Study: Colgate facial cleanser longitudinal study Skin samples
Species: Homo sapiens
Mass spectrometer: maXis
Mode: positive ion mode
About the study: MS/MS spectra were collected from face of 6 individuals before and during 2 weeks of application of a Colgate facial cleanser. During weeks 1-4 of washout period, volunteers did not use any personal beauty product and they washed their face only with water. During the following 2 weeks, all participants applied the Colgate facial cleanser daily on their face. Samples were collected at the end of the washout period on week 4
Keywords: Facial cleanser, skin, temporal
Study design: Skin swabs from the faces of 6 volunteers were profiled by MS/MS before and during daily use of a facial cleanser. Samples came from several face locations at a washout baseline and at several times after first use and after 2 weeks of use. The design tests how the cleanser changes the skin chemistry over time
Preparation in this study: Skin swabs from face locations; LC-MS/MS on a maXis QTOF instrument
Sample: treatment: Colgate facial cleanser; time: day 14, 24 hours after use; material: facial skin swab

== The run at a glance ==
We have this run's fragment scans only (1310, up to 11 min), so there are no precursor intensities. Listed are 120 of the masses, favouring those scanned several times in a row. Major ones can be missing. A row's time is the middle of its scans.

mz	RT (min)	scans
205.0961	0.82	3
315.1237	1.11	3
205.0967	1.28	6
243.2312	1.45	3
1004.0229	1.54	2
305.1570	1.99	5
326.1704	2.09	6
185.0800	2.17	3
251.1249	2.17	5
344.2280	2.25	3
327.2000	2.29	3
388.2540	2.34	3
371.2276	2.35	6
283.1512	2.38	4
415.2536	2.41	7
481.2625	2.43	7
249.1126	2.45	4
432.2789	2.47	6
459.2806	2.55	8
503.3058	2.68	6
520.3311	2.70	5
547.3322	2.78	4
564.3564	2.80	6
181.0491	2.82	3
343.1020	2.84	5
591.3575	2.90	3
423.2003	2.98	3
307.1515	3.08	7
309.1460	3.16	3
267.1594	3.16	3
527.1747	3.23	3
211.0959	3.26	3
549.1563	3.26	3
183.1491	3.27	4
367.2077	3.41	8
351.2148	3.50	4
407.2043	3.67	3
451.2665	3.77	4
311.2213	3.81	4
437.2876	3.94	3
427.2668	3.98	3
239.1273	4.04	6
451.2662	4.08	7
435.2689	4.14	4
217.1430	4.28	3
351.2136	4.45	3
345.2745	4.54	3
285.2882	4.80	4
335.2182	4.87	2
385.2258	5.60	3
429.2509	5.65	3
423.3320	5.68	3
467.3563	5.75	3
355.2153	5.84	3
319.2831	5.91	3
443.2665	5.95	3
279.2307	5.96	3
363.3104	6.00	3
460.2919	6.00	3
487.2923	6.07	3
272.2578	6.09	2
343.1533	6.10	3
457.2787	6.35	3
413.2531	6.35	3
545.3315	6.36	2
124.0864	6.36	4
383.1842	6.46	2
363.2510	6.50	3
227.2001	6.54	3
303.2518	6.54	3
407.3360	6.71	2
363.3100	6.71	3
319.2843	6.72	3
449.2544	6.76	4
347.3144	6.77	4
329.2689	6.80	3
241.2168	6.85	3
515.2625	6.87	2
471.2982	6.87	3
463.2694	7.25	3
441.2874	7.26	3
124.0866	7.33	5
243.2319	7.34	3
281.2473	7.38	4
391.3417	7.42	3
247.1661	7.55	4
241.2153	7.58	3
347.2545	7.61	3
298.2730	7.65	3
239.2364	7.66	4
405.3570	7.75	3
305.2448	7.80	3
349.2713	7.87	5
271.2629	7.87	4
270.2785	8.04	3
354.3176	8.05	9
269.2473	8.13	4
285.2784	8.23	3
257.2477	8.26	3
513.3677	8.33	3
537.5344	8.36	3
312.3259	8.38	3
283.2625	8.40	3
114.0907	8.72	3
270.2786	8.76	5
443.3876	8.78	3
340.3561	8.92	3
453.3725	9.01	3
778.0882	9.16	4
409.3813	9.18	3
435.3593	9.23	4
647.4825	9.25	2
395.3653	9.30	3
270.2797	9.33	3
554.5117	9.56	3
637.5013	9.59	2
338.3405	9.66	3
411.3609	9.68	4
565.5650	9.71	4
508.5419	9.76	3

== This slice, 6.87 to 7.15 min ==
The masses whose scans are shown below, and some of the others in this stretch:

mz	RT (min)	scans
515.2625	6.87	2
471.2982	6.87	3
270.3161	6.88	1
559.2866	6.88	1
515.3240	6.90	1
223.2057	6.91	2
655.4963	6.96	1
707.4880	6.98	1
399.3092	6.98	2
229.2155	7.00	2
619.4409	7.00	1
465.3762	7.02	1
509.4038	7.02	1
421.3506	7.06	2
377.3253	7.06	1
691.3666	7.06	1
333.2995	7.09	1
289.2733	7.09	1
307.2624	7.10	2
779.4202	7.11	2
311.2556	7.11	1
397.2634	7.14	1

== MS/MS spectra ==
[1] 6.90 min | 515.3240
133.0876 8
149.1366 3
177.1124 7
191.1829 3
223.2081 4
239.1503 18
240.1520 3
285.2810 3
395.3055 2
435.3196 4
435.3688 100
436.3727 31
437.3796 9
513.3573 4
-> Ion C24H51O9S+, likely [M+H]+ of C24H50O9S; structure open. A better scan would help confirm this.
Candidates for C24H50O9S [M+H]+, with the chance of each:
- CCCCCCCCCCCCCCOCCOCCOCCOCCOCCOS(=O)(=O)O, p=24%
- none of these, p=76%
Peaks:
- 435.3688 C24H51O6+ (SO3 lost)
- 239.1503 C10H23O6+
- 177.1124 C8H17O4+

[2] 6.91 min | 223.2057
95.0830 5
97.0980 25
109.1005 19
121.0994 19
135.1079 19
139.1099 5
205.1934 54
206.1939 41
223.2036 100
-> Ion formula C15H27O+; adduct and structure open. A better scan would help confirm this.

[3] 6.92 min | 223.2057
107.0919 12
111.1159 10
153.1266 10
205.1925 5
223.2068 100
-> Ion C15H27O+, likely [M+H]+ of C15H26O; structure open.
Candidates for C15H26O [M+H]+, with the chance of each:
- 11-Selinen-4alpha-ol, C=C(C)C1CCC2(C)CCCC(C)(O)C2C1, p=28%
- CC1CC2OC2CC1C1(C)CCCCC1C, p=11%
- 2,2,7,7-tetramethylbicyclo[6.2.1]undecan-4-one, CC1(C)CCC(=O)CC(C)(C)C2CCC1C2, p=11%
- none of these, p=50%
Peaks:
- 223.2068 C15H27O+ (precursor)
- 153.1266 C10H17O+ (C5H10 lost)
- 111.1159 C8H15+ (C7H12O lost)

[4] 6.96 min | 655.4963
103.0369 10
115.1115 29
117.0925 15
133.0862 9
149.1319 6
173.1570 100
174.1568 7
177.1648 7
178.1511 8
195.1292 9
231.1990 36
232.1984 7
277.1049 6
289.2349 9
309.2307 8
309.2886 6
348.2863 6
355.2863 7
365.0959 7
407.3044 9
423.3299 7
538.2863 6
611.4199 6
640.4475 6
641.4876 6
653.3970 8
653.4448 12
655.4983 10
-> Ion formula probably C34H71O11+. A better scan would help confirm this. Some main peaks are unassigned, so the spectrum may be mixed.

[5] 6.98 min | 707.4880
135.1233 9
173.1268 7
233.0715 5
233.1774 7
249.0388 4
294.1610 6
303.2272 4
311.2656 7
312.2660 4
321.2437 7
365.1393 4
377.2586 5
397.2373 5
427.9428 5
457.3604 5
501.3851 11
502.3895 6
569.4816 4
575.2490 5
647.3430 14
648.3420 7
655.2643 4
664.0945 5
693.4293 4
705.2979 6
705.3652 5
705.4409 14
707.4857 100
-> Ion formula probably C35H72NaO12+. Another ion of the same compound would help confirm this.

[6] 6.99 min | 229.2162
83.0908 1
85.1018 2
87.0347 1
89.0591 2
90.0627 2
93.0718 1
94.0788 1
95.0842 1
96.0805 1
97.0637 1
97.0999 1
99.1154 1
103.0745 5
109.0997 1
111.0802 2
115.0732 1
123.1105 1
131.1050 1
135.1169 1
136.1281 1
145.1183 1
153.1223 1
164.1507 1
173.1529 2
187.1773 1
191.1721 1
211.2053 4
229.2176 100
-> Probably FA 14:0, C14H28O2, as [M+H]+.
Peaks:
- 229.2176 C14H29O2+ (precursor)
- 211.2053 C14H27O+ (H2O lost)
- 173.1529 C10H21O2+ (C4H8 lost)
- 111.0802 C7H11O+
- 109.0997 C8H13+
- 103.0745 C5H11O2+ (C9H18 lost)
- 99.1154 C7H15+ (C7H14O2 lost)
- 97.0999 C7H13+ (C7H16O2 lost)
- 97.0637 C6H9O+
- 95.0842 C7H11+
- 85.1018 C6H13+ (C8H16O2 lost)

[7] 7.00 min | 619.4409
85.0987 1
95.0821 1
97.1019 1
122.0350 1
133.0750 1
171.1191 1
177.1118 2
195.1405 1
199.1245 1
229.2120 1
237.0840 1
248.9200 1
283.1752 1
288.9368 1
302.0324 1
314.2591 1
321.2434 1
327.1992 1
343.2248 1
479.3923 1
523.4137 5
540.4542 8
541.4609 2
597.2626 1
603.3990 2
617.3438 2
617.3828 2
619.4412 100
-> Ion formula probably C31H64NaO10+. Another ion of the same compound would help confirm this.

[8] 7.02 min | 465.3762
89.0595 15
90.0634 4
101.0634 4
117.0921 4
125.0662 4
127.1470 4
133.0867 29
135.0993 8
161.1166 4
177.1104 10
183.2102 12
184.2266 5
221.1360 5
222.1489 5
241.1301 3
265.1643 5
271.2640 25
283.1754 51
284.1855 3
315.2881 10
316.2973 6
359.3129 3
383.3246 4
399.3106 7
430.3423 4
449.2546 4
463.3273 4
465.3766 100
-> Ion formula probably C25H53O7+. Likely class: Organooxygen compounds.
Candidates for C25H52O7 [M+H]+, with the chance of each:
- CCCCCCCCCCCCCOCCOCCOCCOCCOCCOCCO, p=29%
- none of these, p=71%
Peaks:
- 465.3766 C25H53O7+ (precursor)
- 399.3106 C23H43O5+
- 359.3129 C21H43O4+ (C4H10O3 lost)
- 315.2881 C19H39O3+ (C6H14O4 lost)
- 283.1754 C12H27O7+ (C13H26 lost)
- 271.2640 C17H35O2+ (C8H18O5 lost)
- 265.1643 C12H25O6+
- 183.2102 C13H27+
- 161.1166 C8H17O3+
- 127.1470 C9H19+
- 117.0921 C6H13O2+

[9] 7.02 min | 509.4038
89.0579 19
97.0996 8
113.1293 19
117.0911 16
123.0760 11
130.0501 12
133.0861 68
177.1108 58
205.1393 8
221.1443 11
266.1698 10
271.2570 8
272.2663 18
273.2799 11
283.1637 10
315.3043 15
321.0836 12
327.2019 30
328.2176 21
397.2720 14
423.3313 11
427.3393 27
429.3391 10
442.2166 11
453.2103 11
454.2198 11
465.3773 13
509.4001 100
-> Ion formula probably C27H57O8+.

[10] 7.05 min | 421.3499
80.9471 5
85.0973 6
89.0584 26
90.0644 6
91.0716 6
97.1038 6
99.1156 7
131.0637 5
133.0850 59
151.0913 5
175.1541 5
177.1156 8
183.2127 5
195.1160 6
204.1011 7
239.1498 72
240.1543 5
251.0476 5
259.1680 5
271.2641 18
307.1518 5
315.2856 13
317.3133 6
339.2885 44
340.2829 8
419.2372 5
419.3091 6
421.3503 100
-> Ion C23H49O6+, likely [M+H]+ of C23H48O6; structure open. Likely class: Organooxygen compounds.
Candidates for C23H48O6 [M+H]+, with the chance of each:
- 2-[2-[2-[2-(2-tridecoxyethoxy)ethoxy]ethoxy]ethoxy]ethanol, CCCCCCCCCCCCCOCCOCCOCCOCCOCCO, p=38%
- CCCCCCCOCCOCCOCCOCCOCCOCCCCCC, p=8%
- CCCCCCCCOCCOCCOCCOCCOCCOCCCCC, p=7%
- CCC(CCCCCCOCCOCCOCCOCCOCCO)CC(C)C, p=4%
- none of these, p=43%
Peaks:
- 421.3503 C23H49O6+ (precursor)
- 339.2885 C21H39O3+
- 271.2641 C17H35O2+ (C6H14O4 lost)
- 239.1498 C10H23O6+ (C13H26 lost)
- 99.1156 C7H15+

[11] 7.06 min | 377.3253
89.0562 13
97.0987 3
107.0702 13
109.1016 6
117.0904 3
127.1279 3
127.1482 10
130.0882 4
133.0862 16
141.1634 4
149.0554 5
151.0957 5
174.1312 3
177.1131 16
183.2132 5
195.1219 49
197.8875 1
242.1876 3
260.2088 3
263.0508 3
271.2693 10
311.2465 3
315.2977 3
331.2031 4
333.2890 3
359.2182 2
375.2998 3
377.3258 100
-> [M+H]+ of C21H44O5; a weak lead is 2-[2-[2-(2-tridecoxyethoxy)ethoxy]ethoxy]ethanol, CCCCCCCCCCCCCOCCOCCOCCOCCO or something close to it. Likely class: Organooxygen compounds.
Peaks:
- 377.3258 C21H45O5+ (precursor)
- 195.1219 C8H19O5+ (C13H26 lost)
- 151.0957 C6H15O4+
- 141.1634 C10H21+
- 127.1482 C9H19+
- 117.0904 C6H13O2+
- 109.1016 C8H13+
- 107.0702 C4H11O3+

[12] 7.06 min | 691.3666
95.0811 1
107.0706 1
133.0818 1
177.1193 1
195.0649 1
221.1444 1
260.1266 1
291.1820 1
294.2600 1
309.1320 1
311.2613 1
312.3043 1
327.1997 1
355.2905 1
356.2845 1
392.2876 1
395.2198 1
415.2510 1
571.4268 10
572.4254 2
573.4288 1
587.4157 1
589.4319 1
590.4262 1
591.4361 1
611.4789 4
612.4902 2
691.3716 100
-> Ion formula probably C35H56NaO12+. A better scan would help confirm this.

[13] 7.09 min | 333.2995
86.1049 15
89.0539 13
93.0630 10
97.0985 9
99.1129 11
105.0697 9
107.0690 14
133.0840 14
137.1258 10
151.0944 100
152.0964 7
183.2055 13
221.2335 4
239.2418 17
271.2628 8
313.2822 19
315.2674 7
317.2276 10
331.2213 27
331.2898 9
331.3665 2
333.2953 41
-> Ion formula probably C19H41O4+. Some main peaks are unassigned, so the spectrum may be mixed.

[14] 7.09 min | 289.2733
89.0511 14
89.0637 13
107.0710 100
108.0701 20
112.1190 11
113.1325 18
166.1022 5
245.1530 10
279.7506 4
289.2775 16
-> Ion C17H37O3+, likely [M+H]+ of C17H36O3; structure open. A better scan would help confirm this.
Candidates for C17H36O3 [M+H]+, with the chance of each:
- 2-(2-tridecoxyethoxy)ethanol, CCCCCCCCCCCCCOCCOCCO, p=10%
- none of these, p=90%
Peaks:
- 113.1325 C8H17+ (C9H20O3 lost)
- 107.0710 C4H11O3+ (C13H26 lost)

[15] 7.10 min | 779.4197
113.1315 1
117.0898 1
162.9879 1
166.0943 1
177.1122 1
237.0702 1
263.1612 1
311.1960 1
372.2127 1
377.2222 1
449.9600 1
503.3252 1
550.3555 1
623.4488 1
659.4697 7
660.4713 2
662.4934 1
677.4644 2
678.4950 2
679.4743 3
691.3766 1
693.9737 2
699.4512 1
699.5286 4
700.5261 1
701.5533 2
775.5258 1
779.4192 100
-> Precursor loses HPO3 to 699.4512. Small ions: 113.1315 C8H17+.

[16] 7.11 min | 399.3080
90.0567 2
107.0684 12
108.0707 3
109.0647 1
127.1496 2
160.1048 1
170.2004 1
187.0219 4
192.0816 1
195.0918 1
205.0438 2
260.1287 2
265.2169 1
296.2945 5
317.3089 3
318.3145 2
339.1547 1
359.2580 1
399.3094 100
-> Elutes with scan 11, and together they fit one molecule, C21H44O5, as [M+H]+ there and [M+Na]+ here. The ion is then C21H44NaO5+.

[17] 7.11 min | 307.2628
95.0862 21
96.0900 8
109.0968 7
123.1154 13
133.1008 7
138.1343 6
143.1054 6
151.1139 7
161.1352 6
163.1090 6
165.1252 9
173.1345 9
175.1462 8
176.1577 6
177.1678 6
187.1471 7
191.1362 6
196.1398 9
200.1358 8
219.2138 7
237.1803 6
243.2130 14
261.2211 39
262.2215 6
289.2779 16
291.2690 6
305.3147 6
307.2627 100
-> Probably FA 18:3 ethyl ester, C20H34O2, as [M+H]+.

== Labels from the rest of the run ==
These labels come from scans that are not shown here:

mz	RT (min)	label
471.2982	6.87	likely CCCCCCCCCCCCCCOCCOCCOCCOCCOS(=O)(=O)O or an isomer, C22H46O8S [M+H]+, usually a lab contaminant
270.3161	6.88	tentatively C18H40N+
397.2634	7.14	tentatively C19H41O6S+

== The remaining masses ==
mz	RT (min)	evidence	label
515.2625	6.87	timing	probably [M+2Na-H]+ of the molecule that gives 471.2982 (likely CCCCCCCCCCCCCCOCCOCCOCCOCCOS(=O)(=O)O or an isomer), usually a lab contaminant
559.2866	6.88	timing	probably [M+2Na-H]+ of the molecule that gives 515.3240 (C24H50O9S), in a PEG-type series, so probably a contaminant
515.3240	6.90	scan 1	probably C24H50O9S [M+H]+, in a PEG-type series, so probably a contaminant
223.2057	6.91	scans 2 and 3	probably C15H26O [M+H]+
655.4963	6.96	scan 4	tentatively C34H71O11+ (the spectrum may be mixed)
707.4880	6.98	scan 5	tentatively C35H72NaO12+
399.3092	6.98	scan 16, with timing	probably [M+Na]+ of the molecule that gives 377.3253 (C21H44O5), usually a lab contaminant
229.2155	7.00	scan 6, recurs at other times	likely FA 14:0, C14H28O2 [M+H]+ (perhaps background, or a peak's tail)
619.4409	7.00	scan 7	tentatively C31H64NaO10+
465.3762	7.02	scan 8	tentatively C25H53O7+, in a PEG-type series, so probably a contaminant
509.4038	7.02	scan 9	tentatively C27H57O8+, in a PEG-type series, so probably a contaminant
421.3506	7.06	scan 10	probably C23H48O6 [M+H]+, in a PEG-type series, so probably a contaminant
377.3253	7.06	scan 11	tentatively 2-[2-[2-(2-tridecoxyethoxy)ethoxy]ethoxy]ethanol or an isomer, C21H44O5 [M+H]+, usually a lab contaminant
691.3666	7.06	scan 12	tentatively C35H56NaO12+
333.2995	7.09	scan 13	tentatively C19H41O4+ (the spectrum may be mixed), in a PEG-type series, so probably a contaminant
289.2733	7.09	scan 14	probably C17H36O3 [M+H]+, in a PEG-type series, so probably a contaminant
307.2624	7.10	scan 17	likely FA 18:3 ethyl ester, C20H34O2 [M+H]+
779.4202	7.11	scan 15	unknown
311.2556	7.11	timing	probably [M+Na]+ of the molecule that gives 289.2733 (C17H36O3), in a PEG-type series, so probably a contaminant

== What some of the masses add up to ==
- At 6.87 min, 2 masses probably come from one molecule, likely CCCCCCCCCCCCCCOCCOCCOCCOCCOS(=O)(=O)O or an isomer (C22H46O8S), usually a lab contaminant: 471.2982 [M+H]+ and 515.2625 [M+2Na-H]+.
- At 6.90 min, 2 masses probably come from one molecule, C24H50O9S, in a PEG-type series, so probably a contaminant: 515.3240 [M+H]+ and 559.2866 [M+2Na-H]+.
- At 7.06 min, 2 masses probably come from one molecule, tentatively 2-[2-[2-(2-tridecoxyethoxy)ethoxy]ethoxy]ethanol or an isomer (C21H44O5), usually a lab contaminant: 377.3253 [M+H]+ and 399.3092 [M+Na]+.
- At 7.09 min, 2 masses probably come from one molecule, C17H36O3, in a PEG-type series, so probably a contaminant: 289.2733 [M+H]+ and 311.2556 [M+Na]+.